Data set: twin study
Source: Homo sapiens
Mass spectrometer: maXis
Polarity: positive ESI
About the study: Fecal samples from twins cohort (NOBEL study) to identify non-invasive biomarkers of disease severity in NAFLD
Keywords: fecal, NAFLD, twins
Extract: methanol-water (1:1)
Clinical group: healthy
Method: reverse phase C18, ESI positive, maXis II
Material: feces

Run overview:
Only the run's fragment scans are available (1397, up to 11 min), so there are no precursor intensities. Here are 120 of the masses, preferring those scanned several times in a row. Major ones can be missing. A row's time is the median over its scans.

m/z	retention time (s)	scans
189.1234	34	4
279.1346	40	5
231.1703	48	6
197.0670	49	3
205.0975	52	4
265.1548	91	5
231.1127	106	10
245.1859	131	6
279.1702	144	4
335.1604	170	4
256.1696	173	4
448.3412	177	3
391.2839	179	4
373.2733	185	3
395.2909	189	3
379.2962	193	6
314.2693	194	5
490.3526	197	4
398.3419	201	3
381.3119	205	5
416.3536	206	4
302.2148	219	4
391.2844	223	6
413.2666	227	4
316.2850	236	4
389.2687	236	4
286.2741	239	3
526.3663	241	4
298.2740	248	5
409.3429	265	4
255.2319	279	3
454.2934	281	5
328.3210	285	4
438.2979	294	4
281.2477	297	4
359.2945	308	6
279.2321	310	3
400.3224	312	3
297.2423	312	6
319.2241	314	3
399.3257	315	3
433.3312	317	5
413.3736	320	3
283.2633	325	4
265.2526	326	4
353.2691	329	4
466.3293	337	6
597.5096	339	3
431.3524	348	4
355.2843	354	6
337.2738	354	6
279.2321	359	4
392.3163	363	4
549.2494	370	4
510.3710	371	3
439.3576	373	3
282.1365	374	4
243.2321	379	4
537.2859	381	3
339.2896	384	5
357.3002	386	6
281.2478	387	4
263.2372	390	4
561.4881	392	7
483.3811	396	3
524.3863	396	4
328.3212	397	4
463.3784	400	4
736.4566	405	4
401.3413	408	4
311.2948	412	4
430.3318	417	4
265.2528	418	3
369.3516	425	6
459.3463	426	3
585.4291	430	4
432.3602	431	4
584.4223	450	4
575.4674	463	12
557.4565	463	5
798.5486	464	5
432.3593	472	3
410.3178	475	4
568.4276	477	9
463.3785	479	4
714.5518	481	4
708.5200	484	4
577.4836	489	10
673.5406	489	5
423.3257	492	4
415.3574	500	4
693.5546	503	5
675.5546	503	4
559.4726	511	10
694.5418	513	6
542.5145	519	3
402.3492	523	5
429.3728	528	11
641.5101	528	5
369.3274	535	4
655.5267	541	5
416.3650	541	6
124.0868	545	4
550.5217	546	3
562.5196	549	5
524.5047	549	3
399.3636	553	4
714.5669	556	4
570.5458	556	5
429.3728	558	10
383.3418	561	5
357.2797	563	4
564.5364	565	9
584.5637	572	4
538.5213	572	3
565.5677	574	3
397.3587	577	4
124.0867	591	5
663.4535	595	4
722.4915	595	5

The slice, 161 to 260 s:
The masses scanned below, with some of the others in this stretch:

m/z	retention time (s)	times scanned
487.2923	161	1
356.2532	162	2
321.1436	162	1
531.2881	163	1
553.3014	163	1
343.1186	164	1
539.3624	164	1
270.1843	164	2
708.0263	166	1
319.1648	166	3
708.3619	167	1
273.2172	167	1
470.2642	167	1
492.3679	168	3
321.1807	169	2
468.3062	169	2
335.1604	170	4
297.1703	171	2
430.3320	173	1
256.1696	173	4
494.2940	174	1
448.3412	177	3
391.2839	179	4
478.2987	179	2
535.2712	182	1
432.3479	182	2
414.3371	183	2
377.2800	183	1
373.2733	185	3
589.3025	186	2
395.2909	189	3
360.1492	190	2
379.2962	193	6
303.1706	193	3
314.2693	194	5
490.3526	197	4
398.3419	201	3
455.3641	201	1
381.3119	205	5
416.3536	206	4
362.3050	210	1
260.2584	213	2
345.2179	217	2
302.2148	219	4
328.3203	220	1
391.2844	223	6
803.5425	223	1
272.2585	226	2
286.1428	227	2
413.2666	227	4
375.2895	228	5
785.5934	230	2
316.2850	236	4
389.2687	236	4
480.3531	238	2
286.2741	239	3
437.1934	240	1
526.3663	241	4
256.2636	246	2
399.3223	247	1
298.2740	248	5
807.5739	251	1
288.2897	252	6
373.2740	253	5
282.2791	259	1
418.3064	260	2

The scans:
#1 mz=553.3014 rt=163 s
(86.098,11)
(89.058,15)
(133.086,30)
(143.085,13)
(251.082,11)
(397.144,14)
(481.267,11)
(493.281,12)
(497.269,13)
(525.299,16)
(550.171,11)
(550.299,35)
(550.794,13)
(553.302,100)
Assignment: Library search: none. Formula: undetermined. Neutral losses: C2H4O2 to 493.281. Small ions: 143.085 C11H11+, 133.086 C6H13O3+.

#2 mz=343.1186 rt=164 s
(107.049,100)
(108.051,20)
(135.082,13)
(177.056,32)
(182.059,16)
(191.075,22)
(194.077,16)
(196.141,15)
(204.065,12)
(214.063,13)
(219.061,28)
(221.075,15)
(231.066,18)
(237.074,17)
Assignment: Tentative composition C19H19O6+. This scan alone may not settle the call.

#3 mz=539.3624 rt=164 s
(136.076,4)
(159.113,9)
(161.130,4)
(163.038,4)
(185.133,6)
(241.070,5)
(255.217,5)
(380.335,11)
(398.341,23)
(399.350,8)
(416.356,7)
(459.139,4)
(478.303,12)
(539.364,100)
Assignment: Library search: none. Formula: undetermined. Small ions: 159.113 C7H15N2O2+, 136.076 C8H10NO+.

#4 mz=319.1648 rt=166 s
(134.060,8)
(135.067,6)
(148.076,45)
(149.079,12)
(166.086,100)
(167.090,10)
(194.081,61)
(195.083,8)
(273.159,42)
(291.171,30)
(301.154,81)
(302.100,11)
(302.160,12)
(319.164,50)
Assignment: Ion C17H23N2O4+, likely [M+H]+ of C17H22N2O4; structure open.
Peak formulas, by exact mass: m/z 134.060 C8H8NO+ (C9H15NO3 lost); m/z 148.076 C9H10NO+ (C8H13NO3 lost); m/z 166.086 C9H12NO2+ (C8H11NO2 lost); m/z 194.081 C10H12NO3+ (C7H11NO lost); m/z 273.159 C16H21N2O2+ (CH2O2 lost); m/z 291.171 C16H23N2O3+ (CO lost); m/z 301.154 C17H21N2O3+ (H2O lost); m/z 319.164 precursor

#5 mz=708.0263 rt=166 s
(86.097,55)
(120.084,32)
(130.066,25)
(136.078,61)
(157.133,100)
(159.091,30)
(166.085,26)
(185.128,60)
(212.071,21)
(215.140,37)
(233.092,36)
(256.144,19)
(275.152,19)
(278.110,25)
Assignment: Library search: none. Formula: undetermined. Small ions: 159.091 C10H11N2+, 157.133 C8H17N2O+, 130.066 C9H8N+, 86.097 C5H12N+.

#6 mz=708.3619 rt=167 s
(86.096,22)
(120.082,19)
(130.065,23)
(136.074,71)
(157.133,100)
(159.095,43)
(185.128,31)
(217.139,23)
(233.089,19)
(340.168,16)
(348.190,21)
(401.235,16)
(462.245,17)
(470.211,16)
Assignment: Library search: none. Formula: undetermined. Small ions: 130.065 C9H8N+, 86.096 C5H12N+.

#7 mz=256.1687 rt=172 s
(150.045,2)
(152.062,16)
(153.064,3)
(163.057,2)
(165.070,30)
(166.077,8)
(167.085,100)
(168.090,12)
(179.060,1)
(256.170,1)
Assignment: The ion is C17H22NO+.
Peak formulas, by exact mass: m/z 152.062 C12H8+•; m/z 167.085 C13H11+ (C4H11NO lost); m/z 256.170 precursor

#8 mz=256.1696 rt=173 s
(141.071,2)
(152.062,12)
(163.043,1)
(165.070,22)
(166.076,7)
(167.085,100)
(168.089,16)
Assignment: The ion is C17H22NO+.
Peak formulas, by exact mass: m/z 152.062 C12H8+•; m/z 167.085 C13H11+ (C4H11NO lost)

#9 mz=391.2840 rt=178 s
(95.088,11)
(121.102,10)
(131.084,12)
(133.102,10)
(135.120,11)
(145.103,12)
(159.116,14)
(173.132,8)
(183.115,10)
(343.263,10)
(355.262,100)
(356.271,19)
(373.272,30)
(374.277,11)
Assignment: The ion is C24H39O4+. Class: Steroids and steroid derivatives.
Peak formulas, by exact mass: m/z 121.102 C9H13+; m/z 159.116 C12H15+; m/z 173.132 C13H17+; m/z 343.263 C23H35O2+ (CH4O2 lost); m/z 355.262 C24H35O2+ (2 H2O lost); m/z 356.271 C24H36O2+•; m/z 373.272 C24H37O3+ (H2O lost)

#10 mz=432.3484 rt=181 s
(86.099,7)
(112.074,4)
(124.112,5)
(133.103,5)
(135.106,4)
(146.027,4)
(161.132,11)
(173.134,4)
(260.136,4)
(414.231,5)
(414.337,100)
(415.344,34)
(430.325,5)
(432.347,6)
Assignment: The ion is C27H46NO3+.
Peak formulas, by exact mass: m/z 124.112 C8H14N+; m/z 161.132 C12H17+; m/z 414.337 C27H44NO2+ (H2O lost); m/z 415.344 C27H45NO2+•; m/z 432.347 precursor

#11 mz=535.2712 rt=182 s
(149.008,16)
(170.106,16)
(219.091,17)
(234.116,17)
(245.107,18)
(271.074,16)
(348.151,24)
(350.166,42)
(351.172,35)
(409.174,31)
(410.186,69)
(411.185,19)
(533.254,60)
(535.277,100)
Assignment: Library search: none. Formula: undetermined.

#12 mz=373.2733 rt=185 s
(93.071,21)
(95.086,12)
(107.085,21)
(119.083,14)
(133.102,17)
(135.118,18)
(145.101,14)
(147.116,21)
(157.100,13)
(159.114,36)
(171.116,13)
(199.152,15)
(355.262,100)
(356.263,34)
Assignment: The ion is C24H37O3+. Class: Steroids and steroid derivatives.
Peak formulas, by exact mass: m/z 93.071 C7H9+; m/z 95.086 C7H11+; m/z 107.085 C8H11+; m/z 133.102 C10H13+; m/z 145.101 C11H13+; m/z 147.116 C11H15+; m/z 355.262 C24H35O2+ (H2O lost)

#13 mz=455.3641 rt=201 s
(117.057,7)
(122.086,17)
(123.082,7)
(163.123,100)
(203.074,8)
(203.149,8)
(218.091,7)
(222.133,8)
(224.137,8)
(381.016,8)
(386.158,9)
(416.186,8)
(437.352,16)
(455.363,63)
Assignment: Tentative composition C29H47N2O2+.
Peak formulas, by exact mass: m/z 163.123 C10H15N2+; m/z 437.352 C29H45N2O+ (H2O lost); m/z 455.363 precursor

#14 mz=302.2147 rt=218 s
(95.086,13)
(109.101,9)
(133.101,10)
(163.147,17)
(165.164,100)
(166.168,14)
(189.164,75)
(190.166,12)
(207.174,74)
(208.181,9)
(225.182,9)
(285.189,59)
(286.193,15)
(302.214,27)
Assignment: The ion is C16H32NO2S+.
Peak formulas, by exact mass: m/z 95.086 C7H11+; m/z 109.101 C8H13+ (C8H19NO2S lost); m/z 133.101 C10H13+; m/z 163.147 C12H19+; m/z 165.164 C12H21+ (C4H11NO2S lost); m/z 189.164 C14H21+; m/z 207.174 C14H23O+; m/z 285.189 C16H29O2S+ (NH3 lost); m/z 302.214 precursor

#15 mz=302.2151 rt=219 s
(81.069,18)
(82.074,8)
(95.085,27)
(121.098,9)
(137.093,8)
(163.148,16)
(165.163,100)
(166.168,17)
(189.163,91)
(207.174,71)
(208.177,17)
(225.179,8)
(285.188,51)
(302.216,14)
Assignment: The ion is C16H32NO2S+.
Peak formulas, by exact mass: m/z 95.085 C7H11+; m/z 163.148 C12H19+; m/z 165.163 C12H21+ (C4H11NO2S lost); m/z 189.163 C14H21+; m/z 207.174 C14H23O+; m/z 285.188 C16H29O2S+ (NH3 lost); m/z 302.216 precursor

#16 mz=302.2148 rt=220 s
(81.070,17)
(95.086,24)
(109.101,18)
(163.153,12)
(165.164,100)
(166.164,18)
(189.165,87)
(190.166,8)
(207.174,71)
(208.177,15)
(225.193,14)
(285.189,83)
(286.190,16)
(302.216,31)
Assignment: The ion is C16H32NO2S+.
Peak formulas, by exact mass: m/z 81.070 C6H9+; m/z 95.086 C7H11+; m/z 109.101 C8H13+ (C8H19NO2S lost); m/z 165.164 C12H21+ (C4H11NO2S lost); m/z 189.165 C14H21+; m/z 207.174 C14H23O+; m/z 285.189 C16H29O2S+ (NH3 lost); m/z 302.216 precursor

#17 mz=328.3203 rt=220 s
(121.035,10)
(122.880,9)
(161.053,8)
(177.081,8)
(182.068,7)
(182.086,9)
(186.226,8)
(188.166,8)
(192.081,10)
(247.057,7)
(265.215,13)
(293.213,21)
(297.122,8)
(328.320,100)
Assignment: Tentative composition C20H42NO2+.

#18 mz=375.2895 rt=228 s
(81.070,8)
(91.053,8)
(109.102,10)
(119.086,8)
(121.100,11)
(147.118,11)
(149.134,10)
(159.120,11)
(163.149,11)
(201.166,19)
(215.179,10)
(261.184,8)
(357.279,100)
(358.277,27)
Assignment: The ion is C24H39O3+. Class: Steroids and steroid derivatives.
Peak formulas, by exact mass: m/z 81.070 C6H9+; m/z 109.102 C8H13+; m/z 119.086 C9H11+; m/z 163.149 C12H19+; m/z 215.179 C16H23+ (C8H16O3 lost); m/z 261.184 C17H25O2+ (C7H14O lost); m/z 357.279 C24H37O2+ (H2O lost)

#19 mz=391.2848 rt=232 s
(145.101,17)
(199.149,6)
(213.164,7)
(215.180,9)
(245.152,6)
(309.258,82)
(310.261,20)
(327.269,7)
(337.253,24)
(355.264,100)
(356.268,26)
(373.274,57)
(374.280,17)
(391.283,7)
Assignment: [M+H]+, C24H38O4, CC(CCC(=O)O)C1CCC2C3CCC4CC(O)CCC4(C)C3CC(=O)C12C, 12-Ketolithocholic acid [level 2]. Belongs to Lipids and lipid-like molecules / Steroids and steroid derivatives.
Peak formulas, by exact mass: m/z 145.101 C11H13+; m/z 213.164 C16H21+ (C8H18O4 lost); m/z 215.180 C16H23+ (C8H16O4 lost); m/z 309.258 C23H33+; m/z 327.269 C23H35O+ (CH2O2 + H2O lost); m/z 337.253 C24H33O+ (3 H2O lost); m/z 355.264 C24H35O2+ (2 H2O lost); m/z 373.274 C24H37O3+ (H2O lost); m/z 391.283 precursor

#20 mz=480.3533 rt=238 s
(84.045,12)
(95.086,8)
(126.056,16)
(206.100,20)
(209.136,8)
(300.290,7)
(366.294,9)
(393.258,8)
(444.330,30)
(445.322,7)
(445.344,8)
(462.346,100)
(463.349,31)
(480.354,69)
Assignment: Tentative composition C24H50NO8+.

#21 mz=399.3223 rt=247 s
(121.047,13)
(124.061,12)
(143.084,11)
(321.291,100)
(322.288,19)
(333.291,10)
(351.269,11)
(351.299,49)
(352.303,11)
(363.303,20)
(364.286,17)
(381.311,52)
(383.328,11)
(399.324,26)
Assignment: Tentative composition C22H43N2O4+.
Structure candidates for C22H42N2O4 [M+H]+, most likely first: 2-acetamido-N-(1,3-dihydroxyoctadec-4-en-2-yl)acetamide, CCCCCCCCCCCCCC=CC(O)C(CO)NC(=O)CNC(C)=O (0.22); not listed (0.78)
Peak formulas, by exact mass: m/z 124.061 C3H10NO4+; m/z 321.291 C20H37N2O+ (C2H6O3 lost); m/z 333.291 C21H37N2O+; m/z 351.299 C21H39N2O2+ (CH4O2 lost); m/z 364.286 C22H38NO3+ (H2O + NH3 lost); m/z 381.311 C22H41N2O3+ (H2O lost); m/z 399.324 precursor

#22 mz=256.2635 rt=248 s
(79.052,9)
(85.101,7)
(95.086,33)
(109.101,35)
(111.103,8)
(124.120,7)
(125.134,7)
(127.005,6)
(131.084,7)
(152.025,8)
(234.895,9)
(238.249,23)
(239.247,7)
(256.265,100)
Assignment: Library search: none. Formula: undetermined. Small ions: 85.101 C6H13+.

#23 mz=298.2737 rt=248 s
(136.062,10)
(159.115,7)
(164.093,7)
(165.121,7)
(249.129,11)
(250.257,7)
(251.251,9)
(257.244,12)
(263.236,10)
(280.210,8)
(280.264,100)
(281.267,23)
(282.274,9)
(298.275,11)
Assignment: Ion C18H36NO2+, likely [M+H]+ of C18H35NO2; structure open.
Peak formulas, by exact mass: m/z 263.236 C18H31O+ (H2O + NH3 lost); m/z 280.264 C18H34NO+ (H2O lost); m/z 298.275 precursor

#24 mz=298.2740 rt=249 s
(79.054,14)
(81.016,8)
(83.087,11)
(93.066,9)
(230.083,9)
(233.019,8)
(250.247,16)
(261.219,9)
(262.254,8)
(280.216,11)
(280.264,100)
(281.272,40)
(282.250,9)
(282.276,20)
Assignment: The ion is C18H36NO2+.
Peak formulas, by exact mass: m/z 79.054 C6H7+; m/z 262.254 C18H32N+ (2 H2O lost); m/z 280.264 C18H34NO+ (H2O lost)

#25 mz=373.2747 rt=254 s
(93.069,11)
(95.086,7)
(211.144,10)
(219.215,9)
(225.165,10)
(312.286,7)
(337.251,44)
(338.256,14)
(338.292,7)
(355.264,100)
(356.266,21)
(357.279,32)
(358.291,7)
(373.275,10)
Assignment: The ion is C24H37O3+.

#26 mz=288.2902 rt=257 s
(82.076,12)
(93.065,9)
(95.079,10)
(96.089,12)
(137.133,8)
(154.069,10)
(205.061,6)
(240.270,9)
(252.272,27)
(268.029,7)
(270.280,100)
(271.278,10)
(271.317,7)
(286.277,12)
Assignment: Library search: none. Candidate ion formulas, none certain: C17H38NO2+, score 0.71. Top candidate: [M+H]+ of C17H37NO2. Assuming C17H38NO2+: fragment formulas: 270.280 C17H36NO+, 240.270 C16H34N+, 137.133 C10H17+. Neutral losses: H2O to 270.280.

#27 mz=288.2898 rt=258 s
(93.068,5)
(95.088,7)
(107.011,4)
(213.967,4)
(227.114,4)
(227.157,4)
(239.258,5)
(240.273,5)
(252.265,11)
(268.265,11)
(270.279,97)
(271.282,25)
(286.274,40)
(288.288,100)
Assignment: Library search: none. Candidate ion formulas, none certain: C17H38NO2+, score 0.90. Top candidate: [M+H]+ of C17H37NO2. Neutral losses: H2O to 270.279.

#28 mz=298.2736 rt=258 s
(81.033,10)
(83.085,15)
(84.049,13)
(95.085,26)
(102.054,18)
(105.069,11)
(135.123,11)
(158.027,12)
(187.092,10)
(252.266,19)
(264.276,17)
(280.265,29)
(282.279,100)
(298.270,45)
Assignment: The ion is C18H36NO2+.

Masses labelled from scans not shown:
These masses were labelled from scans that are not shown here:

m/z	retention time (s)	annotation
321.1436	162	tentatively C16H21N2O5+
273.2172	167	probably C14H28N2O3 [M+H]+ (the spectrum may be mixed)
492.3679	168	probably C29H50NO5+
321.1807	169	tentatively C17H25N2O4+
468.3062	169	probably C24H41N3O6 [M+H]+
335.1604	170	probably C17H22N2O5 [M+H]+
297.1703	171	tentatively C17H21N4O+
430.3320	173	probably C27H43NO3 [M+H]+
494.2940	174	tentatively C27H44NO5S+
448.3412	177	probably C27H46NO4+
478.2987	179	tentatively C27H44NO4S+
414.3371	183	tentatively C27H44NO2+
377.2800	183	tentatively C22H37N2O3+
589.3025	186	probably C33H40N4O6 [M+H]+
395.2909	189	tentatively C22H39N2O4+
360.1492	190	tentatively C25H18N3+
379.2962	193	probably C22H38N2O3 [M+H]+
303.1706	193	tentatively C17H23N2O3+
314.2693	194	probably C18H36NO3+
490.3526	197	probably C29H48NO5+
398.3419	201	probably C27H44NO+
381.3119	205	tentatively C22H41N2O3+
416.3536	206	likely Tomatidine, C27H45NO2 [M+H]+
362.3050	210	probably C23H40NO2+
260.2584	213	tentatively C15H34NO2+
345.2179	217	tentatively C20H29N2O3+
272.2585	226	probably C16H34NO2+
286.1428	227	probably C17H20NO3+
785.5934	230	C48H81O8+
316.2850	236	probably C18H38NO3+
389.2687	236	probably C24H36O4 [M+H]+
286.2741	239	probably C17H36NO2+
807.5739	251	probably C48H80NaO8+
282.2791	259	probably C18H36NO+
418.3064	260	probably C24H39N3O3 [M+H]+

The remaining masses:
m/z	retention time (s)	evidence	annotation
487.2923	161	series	probably an ethoxylated polymer, one of a series with steps of C2H4O
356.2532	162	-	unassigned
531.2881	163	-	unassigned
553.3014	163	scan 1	unassigned
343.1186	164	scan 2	tentatively C19H19O6+
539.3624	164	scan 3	unassigned
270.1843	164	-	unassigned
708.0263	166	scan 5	unassigned
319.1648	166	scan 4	probably C17H22N2O4 [M+H]+
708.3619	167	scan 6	unassigned
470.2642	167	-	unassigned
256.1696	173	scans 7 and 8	C17H22NO+
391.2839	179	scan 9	C24H39O4+
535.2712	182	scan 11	unassigned
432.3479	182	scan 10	C27H46NO3+
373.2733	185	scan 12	C24H37O3+
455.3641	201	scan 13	tentatively C29H47N2O2+
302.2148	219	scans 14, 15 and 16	C16H32NO2S+
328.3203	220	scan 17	tentatively C20H42NO2+
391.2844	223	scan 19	putatively 12-Ketolithocholic acid, C24H38O4 [M+H]+
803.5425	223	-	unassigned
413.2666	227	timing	probably [M+Na]+ of the molecule that gives 391.2844 (putatively 12-Ketolithocholic acid)
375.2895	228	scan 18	C24H39O3+
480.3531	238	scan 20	tentatively C24H50NO8+
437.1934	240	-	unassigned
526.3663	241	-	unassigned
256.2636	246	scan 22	unassigned
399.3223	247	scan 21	tentatively C22H43N2O4+
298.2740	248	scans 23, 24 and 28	probably C18H35NO2 [M+H]+
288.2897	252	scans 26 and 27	unassigned
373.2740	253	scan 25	probably C24H37O3+

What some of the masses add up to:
- At 223 s, 2 masses probably come from one molecule, putatively 12-Ketolithocholic acid (C24H38O4): 391.2844 [M+H]+ and 413.2666 [M+Na]+.